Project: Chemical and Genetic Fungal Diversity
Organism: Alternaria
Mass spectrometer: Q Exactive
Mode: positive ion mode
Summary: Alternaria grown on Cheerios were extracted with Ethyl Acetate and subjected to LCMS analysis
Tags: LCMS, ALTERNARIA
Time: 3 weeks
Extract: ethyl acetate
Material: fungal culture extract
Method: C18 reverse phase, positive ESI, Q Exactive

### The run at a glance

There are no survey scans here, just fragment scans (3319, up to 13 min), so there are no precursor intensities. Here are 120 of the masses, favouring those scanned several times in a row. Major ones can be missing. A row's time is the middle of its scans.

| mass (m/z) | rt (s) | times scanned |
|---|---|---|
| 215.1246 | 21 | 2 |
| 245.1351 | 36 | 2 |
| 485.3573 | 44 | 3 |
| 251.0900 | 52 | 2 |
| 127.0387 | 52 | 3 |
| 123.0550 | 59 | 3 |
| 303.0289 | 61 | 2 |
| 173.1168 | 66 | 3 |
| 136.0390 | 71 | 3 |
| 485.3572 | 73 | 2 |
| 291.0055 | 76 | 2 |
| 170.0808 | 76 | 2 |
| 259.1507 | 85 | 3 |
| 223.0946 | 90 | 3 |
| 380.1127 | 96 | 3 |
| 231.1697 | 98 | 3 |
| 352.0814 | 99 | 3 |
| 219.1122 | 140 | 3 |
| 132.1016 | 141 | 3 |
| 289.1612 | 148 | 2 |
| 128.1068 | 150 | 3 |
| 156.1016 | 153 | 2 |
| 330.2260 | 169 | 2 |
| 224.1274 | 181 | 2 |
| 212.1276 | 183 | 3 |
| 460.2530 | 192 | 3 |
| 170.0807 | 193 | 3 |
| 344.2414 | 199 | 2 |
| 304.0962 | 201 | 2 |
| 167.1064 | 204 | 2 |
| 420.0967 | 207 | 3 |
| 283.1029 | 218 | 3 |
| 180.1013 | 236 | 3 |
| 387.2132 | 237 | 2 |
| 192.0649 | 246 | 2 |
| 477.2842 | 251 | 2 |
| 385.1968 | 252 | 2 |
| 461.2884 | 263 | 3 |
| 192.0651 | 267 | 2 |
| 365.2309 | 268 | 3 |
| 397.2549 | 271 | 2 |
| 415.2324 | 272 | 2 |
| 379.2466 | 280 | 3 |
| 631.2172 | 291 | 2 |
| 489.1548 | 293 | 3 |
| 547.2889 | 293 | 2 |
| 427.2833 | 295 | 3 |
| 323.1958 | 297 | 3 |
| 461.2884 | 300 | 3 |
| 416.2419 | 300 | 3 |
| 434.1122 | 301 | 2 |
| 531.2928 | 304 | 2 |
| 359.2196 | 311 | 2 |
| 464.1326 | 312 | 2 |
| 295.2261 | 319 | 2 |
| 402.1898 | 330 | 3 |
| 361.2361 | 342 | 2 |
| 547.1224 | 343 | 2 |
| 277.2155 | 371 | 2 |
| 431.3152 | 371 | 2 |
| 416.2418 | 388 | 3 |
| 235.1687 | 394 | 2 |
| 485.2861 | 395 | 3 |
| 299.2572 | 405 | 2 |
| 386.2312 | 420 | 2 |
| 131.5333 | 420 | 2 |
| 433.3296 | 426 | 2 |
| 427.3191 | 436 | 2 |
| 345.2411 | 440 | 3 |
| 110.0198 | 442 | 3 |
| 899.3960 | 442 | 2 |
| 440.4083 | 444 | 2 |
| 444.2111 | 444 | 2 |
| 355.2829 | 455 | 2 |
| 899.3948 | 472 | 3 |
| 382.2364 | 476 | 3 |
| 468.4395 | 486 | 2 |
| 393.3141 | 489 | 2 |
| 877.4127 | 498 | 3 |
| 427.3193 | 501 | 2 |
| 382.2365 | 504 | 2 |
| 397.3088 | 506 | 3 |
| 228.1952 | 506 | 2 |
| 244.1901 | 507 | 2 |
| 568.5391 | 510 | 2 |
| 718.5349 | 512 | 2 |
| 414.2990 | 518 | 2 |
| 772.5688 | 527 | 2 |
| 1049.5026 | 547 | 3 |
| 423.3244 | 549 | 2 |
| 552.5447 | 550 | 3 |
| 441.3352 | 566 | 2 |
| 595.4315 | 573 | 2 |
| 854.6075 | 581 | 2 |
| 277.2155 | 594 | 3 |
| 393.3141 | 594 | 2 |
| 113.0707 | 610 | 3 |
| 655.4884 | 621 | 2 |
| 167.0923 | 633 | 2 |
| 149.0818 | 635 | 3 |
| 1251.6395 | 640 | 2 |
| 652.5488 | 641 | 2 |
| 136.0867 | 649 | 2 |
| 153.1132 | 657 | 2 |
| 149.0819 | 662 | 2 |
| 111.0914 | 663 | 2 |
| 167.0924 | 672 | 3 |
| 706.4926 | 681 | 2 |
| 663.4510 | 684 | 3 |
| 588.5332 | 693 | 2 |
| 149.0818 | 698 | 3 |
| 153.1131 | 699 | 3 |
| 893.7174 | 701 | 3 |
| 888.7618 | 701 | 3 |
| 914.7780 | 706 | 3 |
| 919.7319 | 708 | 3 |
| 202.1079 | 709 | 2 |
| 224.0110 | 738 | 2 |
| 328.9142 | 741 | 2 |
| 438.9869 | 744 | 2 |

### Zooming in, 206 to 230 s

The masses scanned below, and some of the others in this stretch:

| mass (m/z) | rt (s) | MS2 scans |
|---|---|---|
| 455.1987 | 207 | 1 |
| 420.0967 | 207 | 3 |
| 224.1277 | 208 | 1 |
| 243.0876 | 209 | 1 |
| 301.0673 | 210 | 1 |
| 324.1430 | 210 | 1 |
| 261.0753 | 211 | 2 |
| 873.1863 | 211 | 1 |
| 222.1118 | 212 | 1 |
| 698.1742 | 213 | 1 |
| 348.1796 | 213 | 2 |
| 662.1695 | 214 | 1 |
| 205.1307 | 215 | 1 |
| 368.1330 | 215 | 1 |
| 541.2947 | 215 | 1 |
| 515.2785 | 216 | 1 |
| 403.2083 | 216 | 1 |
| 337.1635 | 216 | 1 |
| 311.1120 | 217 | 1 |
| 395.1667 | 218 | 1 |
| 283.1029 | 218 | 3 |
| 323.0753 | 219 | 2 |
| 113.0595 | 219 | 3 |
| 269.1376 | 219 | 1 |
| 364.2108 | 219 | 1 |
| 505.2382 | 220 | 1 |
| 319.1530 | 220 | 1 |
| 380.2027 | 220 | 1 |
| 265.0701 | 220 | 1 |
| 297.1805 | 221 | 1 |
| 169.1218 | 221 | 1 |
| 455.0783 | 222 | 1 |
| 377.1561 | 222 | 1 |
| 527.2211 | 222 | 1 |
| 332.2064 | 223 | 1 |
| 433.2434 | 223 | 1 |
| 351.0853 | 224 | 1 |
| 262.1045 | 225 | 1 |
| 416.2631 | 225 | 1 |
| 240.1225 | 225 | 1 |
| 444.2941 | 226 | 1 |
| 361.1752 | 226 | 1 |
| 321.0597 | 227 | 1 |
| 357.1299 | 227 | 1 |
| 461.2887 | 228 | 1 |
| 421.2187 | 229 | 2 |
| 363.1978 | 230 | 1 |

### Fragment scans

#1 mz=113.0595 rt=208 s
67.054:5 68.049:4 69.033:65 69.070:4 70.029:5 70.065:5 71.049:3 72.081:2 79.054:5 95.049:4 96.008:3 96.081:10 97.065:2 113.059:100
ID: Tentatively (Hydroxyethyl)methacrylate, C=C(C)C(=O)OCCO (C6H10O3, [M+H-H2O]+).
Structure candidates for C6H10O3 [M+H-H2O]+, most likely first:
- (Hydroxyethyl)methacrylate, C=C(C)C(=O)OCCO, p=0.67
- none of these, p=0.33
Fragment ions:
- 113.059 precursor
- 95.049 C6H7O+ loss of H2O
- 71.049 C4H7O+ loss of C2H2O
- 69.070 C5H9+ loss of CO2
- 69.033 C4H5O+ loss of C2H4O
- 67.054 C5H7+ loss of CH2O2

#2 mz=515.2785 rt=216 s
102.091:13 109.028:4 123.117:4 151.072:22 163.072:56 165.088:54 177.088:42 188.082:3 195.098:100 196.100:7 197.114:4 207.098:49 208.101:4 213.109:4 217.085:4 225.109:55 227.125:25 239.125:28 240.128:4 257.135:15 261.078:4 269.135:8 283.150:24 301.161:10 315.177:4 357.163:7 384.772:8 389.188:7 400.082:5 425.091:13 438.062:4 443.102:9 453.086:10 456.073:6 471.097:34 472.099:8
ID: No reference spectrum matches. No formula scored well. By mass alone: 102.091 C5H12NO+.

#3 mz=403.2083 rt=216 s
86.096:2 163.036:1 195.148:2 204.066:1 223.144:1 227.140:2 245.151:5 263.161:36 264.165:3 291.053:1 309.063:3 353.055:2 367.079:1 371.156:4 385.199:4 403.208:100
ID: C21H32NaO6+; most likely C21H32O6 as [M+Na]+. No structure assigned. A better scan would help confirm this.
Structure candidates for C21H32O6 [M+Na]+, most likely first:
- Tricycloalterfurene C, CC(=CC1CC2(C)OC3=C(CC2O1)C(=O)CCC3O)CCC(O)C(C)(C)O, p=0.11
- Tricycloalterfurene D, CC(=CC1CC2(C)OC3=C(CC2O1)C(=O)C(O)CC3)CCC(O)C(C)(C)O, p=0.11
- CC1CC(=O)C2=C(O1)OC1(C)CCC3(O)C(C)(C)C(O)CC(O)C3(C)C1C2, p=0.05
- none of these, p=0.73
Fragment ions:
- 403.208 precursor
- 263.161 C14H24NaO3+
- 245.151 C14H22NaO2+
- 227.140 C14H20NaO+
- 163.036 C7H8NaO3+

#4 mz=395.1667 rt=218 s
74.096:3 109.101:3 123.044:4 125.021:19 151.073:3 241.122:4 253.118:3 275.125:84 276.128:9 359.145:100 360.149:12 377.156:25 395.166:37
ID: C18H28NaO8+; most likely C18H28O8 as [M+Na]+. No structure assigned.
Fragment ions:
- 395.166 precursor
- 377.156 C18H26NaO7+ loss of H2O
- 275.125 C14H20NaO4+
- 125.021 C4H6NaO3+
- 123.044 C7H7O2+

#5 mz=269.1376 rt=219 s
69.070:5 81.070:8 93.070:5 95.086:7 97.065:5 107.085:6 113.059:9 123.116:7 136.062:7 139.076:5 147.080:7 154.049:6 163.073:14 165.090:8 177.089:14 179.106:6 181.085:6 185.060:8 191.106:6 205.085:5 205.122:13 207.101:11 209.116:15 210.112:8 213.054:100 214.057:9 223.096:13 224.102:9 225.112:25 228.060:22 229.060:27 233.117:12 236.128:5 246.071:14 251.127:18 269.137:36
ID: Composition C14H21O5+; not identified further. A better scan would help confirm this. Much of the strong signal is not assigned to this ion.

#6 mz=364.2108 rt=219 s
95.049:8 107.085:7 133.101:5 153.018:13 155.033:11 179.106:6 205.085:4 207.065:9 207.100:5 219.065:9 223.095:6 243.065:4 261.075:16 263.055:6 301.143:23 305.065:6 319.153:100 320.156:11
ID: C20H30NO5+; most likely C20H26O5 as [M+NH4]+. No structure assigned.
Fragment ions:
- 319.153 C18H23O5+ loss of C2H7N
- 301.143 C18H21O4+
- 223.095 C12H15O4+
- 219.065 C12H11O4+
- 207.100 C12H15O3+
- 207.065 C11H11O4+
- 205.085 C12H13O3+
- 179.106 C11H15O2+
- 155.033 C7H7O4+
- 153.018 C7H5O4+
- 133.101 C10H13+
- 107.085 C8H11+
- 95.049 C6H7O+

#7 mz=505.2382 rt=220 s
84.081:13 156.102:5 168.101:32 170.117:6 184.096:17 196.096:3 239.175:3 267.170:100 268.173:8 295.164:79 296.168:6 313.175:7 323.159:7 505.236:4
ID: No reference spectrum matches. Ranked ion formulas (unconfirmed): C22H37N2O11+ 0.65; C23H41N2O6S2+ 0.33. If right, neutral C22H36N2O11, [M+H]+. Assuming C22H37N2O11+: assigned product ions: 323.159 C16H23N2O5+, 313.175 C15H25N2O5+, 295.164 C15H23N2O4+, 267.170 C14H23N2O3+, 184.096 C9H14NO3+, 170.117 C9H16NO2+, 168.101 C9H14NO2+, 156.102 C8H14NO2+, 84.081 C5H10N+.

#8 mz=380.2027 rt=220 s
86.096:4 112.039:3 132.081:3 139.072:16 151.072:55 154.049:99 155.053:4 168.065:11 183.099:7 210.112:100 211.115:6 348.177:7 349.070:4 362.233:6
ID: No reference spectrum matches. No formula scored well. By mass alone: 168.065 C8H10NO3+, 154.049 C7H8NO3+.

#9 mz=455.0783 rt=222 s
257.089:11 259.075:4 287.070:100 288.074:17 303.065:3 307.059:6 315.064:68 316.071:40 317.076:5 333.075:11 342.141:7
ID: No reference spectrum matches. No formula scored well.

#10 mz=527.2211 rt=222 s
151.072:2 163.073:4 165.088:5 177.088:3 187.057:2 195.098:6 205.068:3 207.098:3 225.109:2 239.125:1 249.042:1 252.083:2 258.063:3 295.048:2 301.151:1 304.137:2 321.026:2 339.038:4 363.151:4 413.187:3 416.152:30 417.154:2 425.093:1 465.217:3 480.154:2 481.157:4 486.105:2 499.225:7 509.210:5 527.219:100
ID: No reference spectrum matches. No formula scored well. Neutral losses: H2O to 509.210.

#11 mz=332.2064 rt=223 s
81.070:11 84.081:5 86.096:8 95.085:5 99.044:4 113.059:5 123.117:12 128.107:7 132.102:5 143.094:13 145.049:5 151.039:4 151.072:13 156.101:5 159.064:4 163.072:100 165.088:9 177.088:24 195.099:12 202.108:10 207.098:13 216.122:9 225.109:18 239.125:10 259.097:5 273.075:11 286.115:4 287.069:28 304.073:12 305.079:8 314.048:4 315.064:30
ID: Best ion formula, uncertain: C16H30NO6+. This ion alone may not settle the call.

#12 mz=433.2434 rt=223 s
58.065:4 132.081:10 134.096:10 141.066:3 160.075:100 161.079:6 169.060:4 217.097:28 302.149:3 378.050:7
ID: Best ion formula, uncertain: C22H33N4O5+.
Structure candidates for C22H32N4O5 [M+H]+, most likely first:
- CC(C)CC1NC(=O)C(C)N(C)C(=O)CNC(=O)C(C(O)c2ccccc2)N(C)C1=O, p=0.22
- none of these, p=0.78
Fragment ions:
- 217.097 C12H13N2O2+
- 160.075 C10H10NO+
- 134.096 C9H12N+
- 132.081 C9H10N+

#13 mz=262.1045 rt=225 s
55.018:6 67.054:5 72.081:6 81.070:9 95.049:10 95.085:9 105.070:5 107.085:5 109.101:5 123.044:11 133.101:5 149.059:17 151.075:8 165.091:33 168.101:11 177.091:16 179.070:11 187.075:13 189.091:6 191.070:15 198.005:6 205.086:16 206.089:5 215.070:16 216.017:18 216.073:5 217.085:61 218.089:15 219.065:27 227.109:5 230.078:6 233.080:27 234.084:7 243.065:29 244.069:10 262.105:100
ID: Best ion formula, uncertain: C12H17NNaO4+. A better scan would help confirm this.

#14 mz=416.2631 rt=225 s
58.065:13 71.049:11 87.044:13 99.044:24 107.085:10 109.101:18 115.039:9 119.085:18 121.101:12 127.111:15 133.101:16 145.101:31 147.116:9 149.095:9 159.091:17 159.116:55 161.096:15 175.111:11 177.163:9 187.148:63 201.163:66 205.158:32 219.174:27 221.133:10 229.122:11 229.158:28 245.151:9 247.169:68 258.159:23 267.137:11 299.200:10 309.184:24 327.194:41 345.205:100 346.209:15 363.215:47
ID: C21H38NO7+; most likely C21H34O7 as [M+NH4]+. No structure assigned.
Fragment ions:
- 363.215 C21H31O5+ loss of 2 H2O + NH3
- 345.205 C21H29O4+
- 327.194 C21H27O3+
- 299.200 C20H27O2+
- 219.174 C15H23O+
- 205.158 C14H21O+
- 201.163 C15H21+
- 187.148 C14H19+
- 177.163 C13H21+
- 175.111 C12H15O+
- 161.096 C11H13O+
- 159.116 C12H15+
- 149.095 C10H13O+
- 147.116 C11H15+
- 145.101 C11H13+
- 133.101 C10H13+
- 127.111 C8H15O+
- 121.101 C9H13+
- 119.085 C9H11+
- 115.039 C5H7O3+
- 109.101 C8H13+
- 107.085 C8H11+
- 99.044 C5H7O2+
- 87.044 C4H7O2+
- 71.049 C4H7O+

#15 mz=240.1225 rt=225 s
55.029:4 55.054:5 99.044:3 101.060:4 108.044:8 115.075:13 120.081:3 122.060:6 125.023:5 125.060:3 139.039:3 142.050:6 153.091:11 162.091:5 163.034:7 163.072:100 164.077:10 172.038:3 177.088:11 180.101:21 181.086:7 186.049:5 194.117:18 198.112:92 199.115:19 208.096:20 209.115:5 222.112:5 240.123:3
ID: C12H18NO4+; most likely C12H17NO4 as [M+H]+. No structure assigned.
Fragment ions:
- 240.123 precursor
- 222.112 C12H16NO3+ loss of H2O
- 208.096 C11H14NO3+ loss of CH4O
- 198.112 C10H16NO3+ loss of C2H2O
- 194.117 C11H16NO2+ loss of CH2O2
- 181.086 C10H13O3+ loss of C2H5NO
- 180.101 C10H14NO2+ loss of C2H4O2
- 162.091 C10H12NO+ loss of C2H6O3
- 153.091 C9H13O2+ loss of C3H5NO2
- 142.050 C6H8NO3+ loss of C6H10O
- 125.023 C6H5O3+
- 122.060 C7H8NO+
- 115.075 C6H11O2+
- 108.044 C6H6NO+
- 101.060 C5H9O2+
- 55.054 C4H7+

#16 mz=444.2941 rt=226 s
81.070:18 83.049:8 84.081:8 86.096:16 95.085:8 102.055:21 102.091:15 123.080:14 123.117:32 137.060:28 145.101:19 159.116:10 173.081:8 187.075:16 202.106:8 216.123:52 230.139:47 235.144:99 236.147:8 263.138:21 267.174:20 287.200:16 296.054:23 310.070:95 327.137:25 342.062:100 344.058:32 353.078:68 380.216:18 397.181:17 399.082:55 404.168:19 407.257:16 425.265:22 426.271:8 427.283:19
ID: Best ion formula, uncertain: C23H42NO7+. The call may need more than this one scan. Much of the strong signal is not assigned to this ion.

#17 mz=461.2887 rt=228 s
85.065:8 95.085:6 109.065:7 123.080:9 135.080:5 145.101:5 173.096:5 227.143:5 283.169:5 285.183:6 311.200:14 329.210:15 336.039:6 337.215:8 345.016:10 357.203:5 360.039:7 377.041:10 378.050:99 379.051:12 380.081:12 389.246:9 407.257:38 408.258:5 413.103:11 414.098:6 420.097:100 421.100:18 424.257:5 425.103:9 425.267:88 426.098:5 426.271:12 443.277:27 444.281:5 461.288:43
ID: C27H41O6+; most likely C27H40O6 as [M+H]+. No structure assigned. Much of the strong signal is not assigned to this ion.

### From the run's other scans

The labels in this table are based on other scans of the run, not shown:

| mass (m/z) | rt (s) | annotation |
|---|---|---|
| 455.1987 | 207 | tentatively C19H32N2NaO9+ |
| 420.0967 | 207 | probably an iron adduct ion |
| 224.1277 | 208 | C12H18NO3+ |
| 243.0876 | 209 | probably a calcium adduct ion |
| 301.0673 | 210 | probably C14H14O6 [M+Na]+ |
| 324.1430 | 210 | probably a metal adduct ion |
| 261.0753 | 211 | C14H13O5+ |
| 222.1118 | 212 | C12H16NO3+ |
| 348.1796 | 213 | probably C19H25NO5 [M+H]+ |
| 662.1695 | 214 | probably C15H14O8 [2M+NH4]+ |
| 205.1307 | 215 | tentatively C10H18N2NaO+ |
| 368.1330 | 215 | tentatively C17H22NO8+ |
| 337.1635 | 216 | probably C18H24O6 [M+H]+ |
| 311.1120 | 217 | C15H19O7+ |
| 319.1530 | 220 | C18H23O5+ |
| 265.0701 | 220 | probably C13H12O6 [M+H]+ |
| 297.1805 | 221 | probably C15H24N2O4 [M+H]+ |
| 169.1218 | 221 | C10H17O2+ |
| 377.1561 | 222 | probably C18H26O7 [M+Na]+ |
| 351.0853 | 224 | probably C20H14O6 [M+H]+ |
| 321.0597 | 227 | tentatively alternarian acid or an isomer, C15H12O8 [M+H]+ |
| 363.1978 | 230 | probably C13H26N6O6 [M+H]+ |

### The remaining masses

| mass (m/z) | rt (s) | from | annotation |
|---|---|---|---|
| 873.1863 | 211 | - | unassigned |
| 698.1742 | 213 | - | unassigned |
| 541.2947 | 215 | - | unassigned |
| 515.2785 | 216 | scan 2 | unassigned |
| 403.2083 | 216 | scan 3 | probably C21H32O6 [M+Na]+ |
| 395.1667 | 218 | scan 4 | probably C18H28O8 [M+Na]+ |
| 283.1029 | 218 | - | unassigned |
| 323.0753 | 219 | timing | probably [M+H]+ of the molecule that gives 662.1695 (C15H14O8) |
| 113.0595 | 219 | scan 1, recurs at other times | tentatively (Hydroxyethyl)methacrylate, C6H10O3 [M+H-H2O]+, usually a lab contaminant (perhaps background, or a peak's tail) |
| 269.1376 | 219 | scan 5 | probably C14H21O5+ (the spectrum may be mixed) |
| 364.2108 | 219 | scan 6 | probably C20H26O5 [M+NH4]+ |
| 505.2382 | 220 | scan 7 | unassigned |
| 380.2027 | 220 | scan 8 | unassigned |
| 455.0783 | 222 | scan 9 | unassigned |
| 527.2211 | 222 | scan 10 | unassigned |
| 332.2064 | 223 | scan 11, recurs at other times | tentatively C16H30NO6+ (perhaps background, or a peak's tail) |
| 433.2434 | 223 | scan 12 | tentatively C22H33N4O5+ |
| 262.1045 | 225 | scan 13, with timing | probably [M+Na]+ of the molecule that gives 240.1225 (C12H17NO4) |
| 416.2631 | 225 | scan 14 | probably C21H34O7 [M+NH4]+ |
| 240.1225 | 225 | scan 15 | probably C12H17NO4 [M+H]+ |
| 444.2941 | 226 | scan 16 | tentatively C23H42NO7+ (the spectrum may be mixed) |
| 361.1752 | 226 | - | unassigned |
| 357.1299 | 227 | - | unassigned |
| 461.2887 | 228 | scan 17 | probably C27H40O6 [M+H]+ (the spectrum may be mixed) |
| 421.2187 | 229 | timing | probably [M+Na]+ of the molecule that gives 416.2631 (C21H34O7) |

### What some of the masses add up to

- At 214 s, 2 masses probably come from one molecule, C15H14O8: 662.1695 [2M+NH4]+ and 323.0753 [M+H]+.
- At 225 s, 2 masses probably come from one molecule, C21H34O7: 416.2631 [M+NH4]+ and 421.2187 [M+Na]+.
- At 225 s, 2 masses probably come from one molecule, C12H17NO4: 240.1225 [M+H]+ and 262.1045 [M+Na]+.